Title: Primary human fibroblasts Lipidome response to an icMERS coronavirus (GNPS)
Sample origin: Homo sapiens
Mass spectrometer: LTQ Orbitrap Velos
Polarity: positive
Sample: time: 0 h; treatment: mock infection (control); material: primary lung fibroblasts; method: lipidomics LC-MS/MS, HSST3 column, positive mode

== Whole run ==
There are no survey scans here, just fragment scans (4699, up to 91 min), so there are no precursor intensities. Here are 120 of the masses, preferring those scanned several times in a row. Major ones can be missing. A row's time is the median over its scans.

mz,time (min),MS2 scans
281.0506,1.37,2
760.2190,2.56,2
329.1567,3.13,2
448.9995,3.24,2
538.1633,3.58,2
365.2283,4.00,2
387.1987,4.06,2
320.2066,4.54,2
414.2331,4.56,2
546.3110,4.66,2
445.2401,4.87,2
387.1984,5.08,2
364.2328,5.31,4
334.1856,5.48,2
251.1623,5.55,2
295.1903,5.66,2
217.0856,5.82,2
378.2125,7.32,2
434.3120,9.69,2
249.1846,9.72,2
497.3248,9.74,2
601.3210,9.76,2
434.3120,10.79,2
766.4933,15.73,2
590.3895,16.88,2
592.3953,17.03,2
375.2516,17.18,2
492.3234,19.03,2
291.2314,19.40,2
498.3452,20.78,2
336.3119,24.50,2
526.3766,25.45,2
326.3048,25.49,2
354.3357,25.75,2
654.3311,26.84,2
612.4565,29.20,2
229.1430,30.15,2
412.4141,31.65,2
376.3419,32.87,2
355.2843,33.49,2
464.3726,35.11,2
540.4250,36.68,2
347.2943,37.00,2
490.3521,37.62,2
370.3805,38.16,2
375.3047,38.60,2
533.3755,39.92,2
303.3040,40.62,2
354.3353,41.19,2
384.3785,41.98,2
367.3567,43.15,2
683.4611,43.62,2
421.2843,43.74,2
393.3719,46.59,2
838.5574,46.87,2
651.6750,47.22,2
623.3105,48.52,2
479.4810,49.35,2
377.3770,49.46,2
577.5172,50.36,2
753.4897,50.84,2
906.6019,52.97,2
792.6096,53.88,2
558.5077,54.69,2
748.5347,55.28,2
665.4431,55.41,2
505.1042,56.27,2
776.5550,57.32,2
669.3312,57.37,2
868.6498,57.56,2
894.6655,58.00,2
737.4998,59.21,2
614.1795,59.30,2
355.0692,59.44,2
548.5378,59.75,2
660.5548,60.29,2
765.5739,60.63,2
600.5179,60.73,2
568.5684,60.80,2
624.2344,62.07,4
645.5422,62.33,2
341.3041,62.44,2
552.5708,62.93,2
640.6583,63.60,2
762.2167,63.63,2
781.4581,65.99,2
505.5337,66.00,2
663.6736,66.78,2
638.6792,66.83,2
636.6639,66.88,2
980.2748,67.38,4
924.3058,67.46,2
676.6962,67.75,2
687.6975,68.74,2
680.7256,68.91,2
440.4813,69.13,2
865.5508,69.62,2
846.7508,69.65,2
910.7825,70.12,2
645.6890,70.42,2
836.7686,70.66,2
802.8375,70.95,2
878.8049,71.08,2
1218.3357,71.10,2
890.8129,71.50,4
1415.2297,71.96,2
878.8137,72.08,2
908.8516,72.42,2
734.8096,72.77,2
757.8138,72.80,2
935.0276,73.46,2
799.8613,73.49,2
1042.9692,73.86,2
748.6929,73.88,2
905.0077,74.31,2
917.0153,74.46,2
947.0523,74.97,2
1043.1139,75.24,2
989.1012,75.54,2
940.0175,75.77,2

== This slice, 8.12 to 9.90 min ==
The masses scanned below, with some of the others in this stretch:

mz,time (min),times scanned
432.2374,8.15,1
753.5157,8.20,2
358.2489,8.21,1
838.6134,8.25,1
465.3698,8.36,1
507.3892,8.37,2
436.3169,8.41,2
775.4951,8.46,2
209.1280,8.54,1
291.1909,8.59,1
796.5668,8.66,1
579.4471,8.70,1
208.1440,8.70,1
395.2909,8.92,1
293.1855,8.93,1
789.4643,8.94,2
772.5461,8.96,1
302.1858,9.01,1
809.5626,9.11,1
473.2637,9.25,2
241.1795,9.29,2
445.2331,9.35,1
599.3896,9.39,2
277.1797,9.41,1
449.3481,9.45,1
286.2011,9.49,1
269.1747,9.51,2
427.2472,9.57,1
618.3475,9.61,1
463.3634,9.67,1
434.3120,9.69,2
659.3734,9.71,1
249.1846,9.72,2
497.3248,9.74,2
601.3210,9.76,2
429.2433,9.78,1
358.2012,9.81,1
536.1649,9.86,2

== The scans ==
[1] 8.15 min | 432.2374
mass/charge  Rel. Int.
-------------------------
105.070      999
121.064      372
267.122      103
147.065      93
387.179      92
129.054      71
Ion formula probably C24H34NO6+. Confidence 0.85.
Peaks: m/z 387.179 C22H27O6+ (loss of C2H7N); m/z 267.122 C14H19O5+; m/z 147.065 C6H11O4+; m/z 129.054 C6H9O3+; m/z 121.064 C8H9O+; m/z 105.070 C8H9+

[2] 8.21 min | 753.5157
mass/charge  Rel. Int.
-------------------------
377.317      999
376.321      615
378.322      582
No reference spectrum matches. Ranked ion formulas (unconfirmed): C41H74N2O8P+, score 0.09.

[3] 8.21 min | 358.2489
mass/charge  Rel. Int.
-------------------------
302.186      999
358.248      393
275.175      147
Likely formula C21H31N3O2 ([M+H]+, ion C21H32N3O2+). Confidence 0.97.
Peaks: m/z 358.248 C21H32N3O2+ (precursor); m/z 302.186 C17H24N3O2+ (loss of C4H8); m/z 275.175 C16H23N2O2+ (loss of C5H9N)

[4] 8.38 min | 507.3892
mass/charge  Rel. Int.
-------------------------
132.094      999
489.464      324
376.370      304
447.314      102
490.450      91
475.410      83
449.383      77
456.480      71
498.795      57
Ion formula probably C28H51N4O4+. This scan alone may not settle the call.

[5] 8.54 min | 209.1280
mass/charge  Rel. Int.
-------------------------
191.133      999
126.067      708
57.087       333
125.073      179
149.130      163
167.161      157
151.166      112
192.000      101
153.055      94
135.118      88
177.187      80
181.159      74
The ion is C11H17N2O2+. This scan alone may not settle the call. Some main peaks are unassigned, so the spectrum may be mixed.

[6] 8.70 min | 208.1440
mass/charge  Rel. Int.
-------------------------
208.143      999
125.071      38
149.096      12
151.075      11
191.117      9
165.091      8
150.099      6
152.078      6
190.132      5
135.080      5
Likely formula C11H17N3O ([M+H]+, ion C11H18N3O+). Confidence 0.91.
Peaks: m/z 208.143 C11H18N3O+ (precursor); m/z 191.117 C11H15N2O+ (loss of NH3); m/z 149.096 C10H13O+ (loss of CH5N3); m/z 135.080 C9H11O+ (loss of C2H7N3); m/z 125.071 C6H9N2O+ (loss of C5H9N)

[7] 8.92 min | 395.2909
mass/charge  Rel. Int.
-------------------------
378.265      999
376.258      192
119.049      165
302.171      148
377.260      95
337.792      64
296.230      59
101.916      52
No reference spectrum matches. Ranked ion formulas (unconfirmed): C22H39N2O4+, score 0.83. Assuming C22H39N2O4+: assigned product ions: 378.265 C22H36NO4+, 119.049 C8H7O+. Losses from the precursor: NH3 to 378.265.

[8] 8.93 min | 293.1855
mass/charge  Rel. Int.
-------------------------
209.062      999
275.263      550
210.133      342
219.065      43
Ion formula probably C16H25N2O3+. This scan alone may not settle the call.

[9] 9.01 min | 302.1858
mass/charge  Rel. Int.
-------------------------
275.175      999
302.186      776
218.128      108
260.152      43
Likely formula C17H23N3O2 ([M+H]+, ion C17H24N3O2+). Confidence 0.95.
Peaks: m/z 302.186 C17H24N3O2+ (precursor); m/z 275.175 C16H23N2O2+ (loss of HCN); m/z 218.128 C12H16N3O+ (loss of C5H8O)

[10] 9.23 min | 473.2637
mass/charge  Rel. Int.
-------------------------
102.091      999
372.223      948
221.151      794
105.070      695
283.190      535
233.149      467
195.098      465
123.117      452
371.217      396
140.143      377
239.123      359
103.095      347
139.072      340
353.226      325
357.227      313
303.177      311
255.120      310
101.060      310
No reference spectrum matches. No formula scored well. Small ions: 140.143 C9H18N+, 123.117 C9H15+, 105.070 C8H9+, 101.060 C5H9O2+.

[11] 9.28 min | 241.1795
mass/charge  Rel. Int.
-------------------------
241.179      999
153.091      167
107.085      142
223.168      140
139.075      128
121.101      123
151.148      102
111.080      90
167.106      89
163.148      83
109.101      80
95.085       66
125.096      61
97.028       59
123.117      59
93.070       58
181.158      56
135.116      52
The ion is C14H25O3+. Confidence 1.00.
Peaks: m/z 241.179 C14H25O3+ (precursor); m/z 223.168 C14H23O2+ (loss of H2O); m/z 181.158 C12H21O+ (loss of C2H4O2); m/z 167.106 C10H15O2+ (loss of C4H10O); m/z 163.148 C12H19+ (loss of C2H6O3); m/z 153.091 C9H13O2+ (loss of C5H12O); m/z 151.148 C11H19+ (loss of C3H6O3); m/z 139.075 C8H11O2+; m/z 135.116 C10H15+; m/z 125.096 C8H13O+; m/z 123.117 C9H15+; m/z 121.101 C9H13+; m/z 111.080 C7H11O+; m/z 109.101 C8H13+; m/z 107.085 C8H11+; m/z 97.028 C5H5O2+; m/z 95.085 C7H11+; m/z 93.070 C7H9+

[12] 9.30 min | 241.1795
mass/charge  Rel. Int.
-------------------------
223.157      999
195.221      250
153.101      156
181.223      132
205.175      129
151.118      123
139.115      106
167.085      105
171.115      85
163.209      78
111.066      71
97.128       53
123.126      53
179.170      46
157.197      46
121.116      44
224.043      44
The ion is C14H25O3+. This scan alone may not settle the call. Some main peaks are unassigned, so the spectrum may be mixed.

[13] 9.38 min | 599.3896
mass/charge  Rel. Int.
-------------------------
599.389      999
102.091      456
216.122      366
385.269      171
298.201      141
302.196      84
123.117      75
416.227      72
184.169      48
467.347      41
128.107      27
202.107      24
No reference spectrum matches. Ranked ion formulas (unconfirmed): C31H55N2O9+, score 0.11. Small ions: 123.117 C9H15+.

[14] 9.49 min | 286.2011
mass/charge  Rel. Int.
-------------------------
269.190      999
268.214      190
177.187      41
Ion formula probably C15H28NO4+. This scan alone may not settle the call. Some main peaks are unassigned, so the spectrum may be mixed.

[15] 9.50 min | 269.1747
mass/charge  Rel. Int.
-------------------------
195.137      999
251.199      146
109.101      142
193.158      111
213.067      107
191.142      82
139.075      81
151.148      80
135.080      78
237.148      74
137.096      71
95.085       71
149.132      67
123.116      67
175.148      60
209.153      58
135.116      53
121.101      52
Likely formula C15H24O4 ([M+H]+, ion C15H25O4+). Confidence 0.88.
Peaks: m/z 237.148 C14H21O3+ (loss of CH4O); m/z 209.153 C13H21O2+ (loss of C2H4O2); m/z 195.137 C12H19O2+ (loss of C3H6O2); m/z 193.158 C13H21O+ (loss of C2H4O3); m/z 191.142 C13H19O+ (loss of C2H6O3); m/z 175.148 C13H19+ (loss of C2H6O4); m/z 151.148 C11H19+; m/z 149.132 C11H17+; m/z 139.075 C8H11O2+; m/z 137.096 C9H13O+; m/z 135.116 C10H15+; m/z 135.080 C9H11O+; m/z 123.116 C9H15+; m/z 121.101 C9H13+; m/z 109.101 C8H13+; m/z 95.085 C7H11+

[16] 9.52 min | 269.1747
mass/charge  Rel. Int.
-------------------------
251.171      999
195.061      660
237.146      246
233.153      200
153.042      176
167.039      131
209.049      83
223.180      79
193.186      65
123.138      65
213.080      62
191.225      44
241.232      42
The ion is C15H25O4+. This scan alone may not settle the call. Some main peaks are unassigned, so the spectrum may be mixed.

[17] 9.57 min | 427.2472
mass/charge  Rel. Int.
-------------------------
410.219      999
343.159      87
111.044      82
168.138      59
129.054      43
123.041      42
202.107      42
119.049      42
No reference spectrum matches. No formula scored well. Losses from the precursor: NH3 to 410.219.

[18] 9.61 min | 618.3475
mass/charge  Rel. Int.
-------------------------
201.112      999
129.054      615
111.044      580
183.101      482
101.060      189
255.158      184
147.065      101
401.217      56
Likely (AA-BD)3 cyclic, O=C1CCCCC(=O)OCCCCOC(=O)CCCCC(=O)OCCCCOC(=O)CCCCC(=O)OCCCCO1 (C30H48O12, [M+NH4]+). Confidence 0.82. Class: Carboxylic acids and derivatives.
Ranked candidates for C30H48O12 [M+NH4]+: (AA-BD)3 cyclic, O=C1CCCCC(=O)OCCCCOC(=O)CCCCC(=O)OCCCCOC(=O)CCCCC(=O)OCCCCO1 0.82; not listed 0.18
Peaks: m/z 401.217 C20H33O8+; m/z 255.158 C14H23O4+; m/z 201.112 C10H17O4+; m/z 183.101 C10H15O3+; m/z 147.065 C6H11O4+; m/z 129.054 C6H9O3+; m/z 111.044 C6H7O2+; m/z 101.060 C5H9O2+

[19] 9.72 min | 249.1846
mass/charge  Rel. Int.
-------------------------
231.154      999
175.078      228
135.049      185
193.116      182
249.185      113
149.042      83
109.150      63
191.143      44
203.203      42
The ion is C16H25O2+. This scan alone may not settle the call. Some main peaks are unassigned, so the spectrum may be mixed.

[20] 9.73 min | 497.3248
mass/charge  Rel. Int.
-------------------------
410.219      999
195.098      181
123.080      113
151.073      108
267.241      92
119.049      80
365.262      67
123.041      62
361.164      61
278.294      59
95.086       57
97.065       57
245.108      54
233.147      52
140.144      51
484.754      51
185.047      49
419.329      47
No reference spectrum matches. No formula scored well. Small ions: 140.144 C9H18N+, 95.086 C7H11+.

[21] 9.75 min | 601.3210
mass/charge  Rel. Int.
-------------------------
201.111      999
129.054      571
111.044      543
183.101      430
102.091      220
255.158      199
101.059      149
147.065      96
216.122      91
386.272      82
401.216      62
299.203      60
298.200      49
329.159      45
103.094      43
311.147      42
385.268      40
[M+H]+ of C30H48O12; probably (AA-BD)3 cyclic, O=C1CCCCC(=O)OCCCCOC(=O)CCCCC(=O)OCCCCOC(=O)CCCCC(=O)OCCCCO1 or a near isomer. Confidence 0.78.
Ranked candidates for C30H48O12 [M+H]+: (AA-BD)3 cyclic, O=C1CCCCC(=O)OCCCCOC(=O)CCCCC(=O)OCCCCOC(=O)CCCCC(=O)OCCCCO1 0.17; not listed 0.83
Peaks: m/z 401.216 C20H33O8+; m/z 329.159 C16H25O7+; m/z 311.147 C16H23O6+; m/z 255.158 C14H23O4+; m/z 201.111 C10H17O4+; m/z 183.101 C10H15O3+; m/z 147.065 C6H11O4+; m/z 129.054 C6H9O3+; m/z 111.044 C6H7O2+; m/z 101.059 C5H9O2+

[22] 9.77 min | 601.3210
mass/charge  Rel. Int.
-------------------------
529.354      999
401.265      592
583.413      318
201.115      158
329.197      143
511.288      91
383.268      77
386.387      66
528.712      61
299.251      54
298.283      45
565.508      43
Ion formula probably C30H49O12+. This scan alone may not settle the call. Some main peaks are unassigned, so the spectrum may be mixed.

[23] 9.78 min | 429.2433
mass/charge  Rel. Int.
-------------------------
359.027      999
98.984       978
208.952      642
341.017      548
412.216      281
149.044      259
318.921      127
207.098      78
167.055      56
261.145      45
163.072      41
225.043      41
Reads as siloxane background ion. Confidence 0.95.

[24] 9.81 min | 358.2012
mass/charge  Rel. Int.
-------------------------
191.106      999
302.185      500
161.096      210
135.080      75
[M+NH4]+ of C21H24O4: Bisphenol A diglycidyl ether, CC(C)(c1ccc(OCC2CO2)cc1)c1ccc(OCC2CO2)cc1, or an isomer much like it. Confidence 0.97. Class: Benzene and substituted derivatives.
Ranked candidates for C21H24O4 [M+NH4]+: Bisphenol A diglycidyl ether, CC(C)(c1ccc(OCC2CO2)cc1)c1ccc(OCC2CO2)cc1 0.43; CC(C)(c1ccc(OCC2CO2)cc1)c1ccc(OC2COC2)cc1 0.03; not listed 0.54
Peaks: m/z 302.185 C19H26O3+•; m/z 191.106 C12H15O2+; m/z 161.096 C11H13O+; m/z 135.080 C9H11O+

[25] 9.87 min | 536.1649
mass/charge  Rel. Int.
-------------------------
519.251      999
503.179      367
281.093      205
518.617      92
Reads as siloxane background ion. This scan alone may not settle the call. Confidence 0.93.

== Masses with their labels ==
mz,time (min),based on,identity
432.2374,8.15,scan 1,tentatively C24H34NO6+
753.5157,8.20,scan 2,unassigned
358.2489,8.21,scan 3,probably C21H31N3O2 [M+H]+
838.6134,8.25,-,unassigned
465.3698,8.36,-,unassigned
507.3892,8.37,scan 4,tentatively C28H51N4O4+
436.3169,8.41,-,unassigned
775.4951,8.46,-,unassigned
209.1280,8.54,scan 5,probably C11H17N2O2+ (the spectrum may be mixed)
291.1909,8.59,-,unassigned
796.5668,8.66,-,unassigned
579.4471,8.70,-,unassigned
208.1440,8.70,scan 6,probably C11H17N3O [M+H]+
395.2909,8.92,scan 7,unassigned
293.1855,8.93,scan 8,tentatively C16H25N2O3+
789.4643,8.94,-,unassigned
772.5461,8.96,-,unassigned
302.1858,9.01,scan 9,probably C17H23N3O2 [M+H]+
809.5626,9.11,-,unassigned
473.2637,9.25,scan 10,unassigned
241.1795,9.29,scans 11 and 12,C14H25O3+
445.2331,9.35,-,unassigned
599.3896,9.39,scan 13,unassigned
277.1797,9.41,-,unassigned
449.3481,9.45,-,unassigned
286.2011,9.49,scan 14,tentatively C15H28NO4+ (the spectrum may be mixed)
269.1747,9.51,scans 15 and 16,probably C15H24O4 [M+H]+
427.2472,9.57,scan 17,unassigned
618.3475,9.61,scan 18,"likely (AA-BD)3 cyclic, C30H48O12 [M+NH4]+, usually a lab contaminant"
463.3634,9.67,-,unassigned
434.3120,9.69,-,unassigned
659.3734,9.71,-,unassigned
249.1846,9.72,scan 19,probably C16H25O2+ (the spectrum may be mixed)
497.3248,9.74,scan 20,unassigned
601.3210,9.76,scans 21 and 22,"likely (AA-BD)3 cyclic or an isomer, C30H48O12 [M+H]+, usually a lab contaminant"
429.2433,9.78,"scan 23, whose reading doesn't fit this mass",unassigned
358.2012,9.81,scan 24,"Bisphenol A diglycidyl ether or an isomer, C21H24O4 [M+NH4]+, usually a lab contaminant"
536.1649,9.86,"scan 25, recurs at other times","probably a siloxane background ion (perhaps background, or a peak's tail)"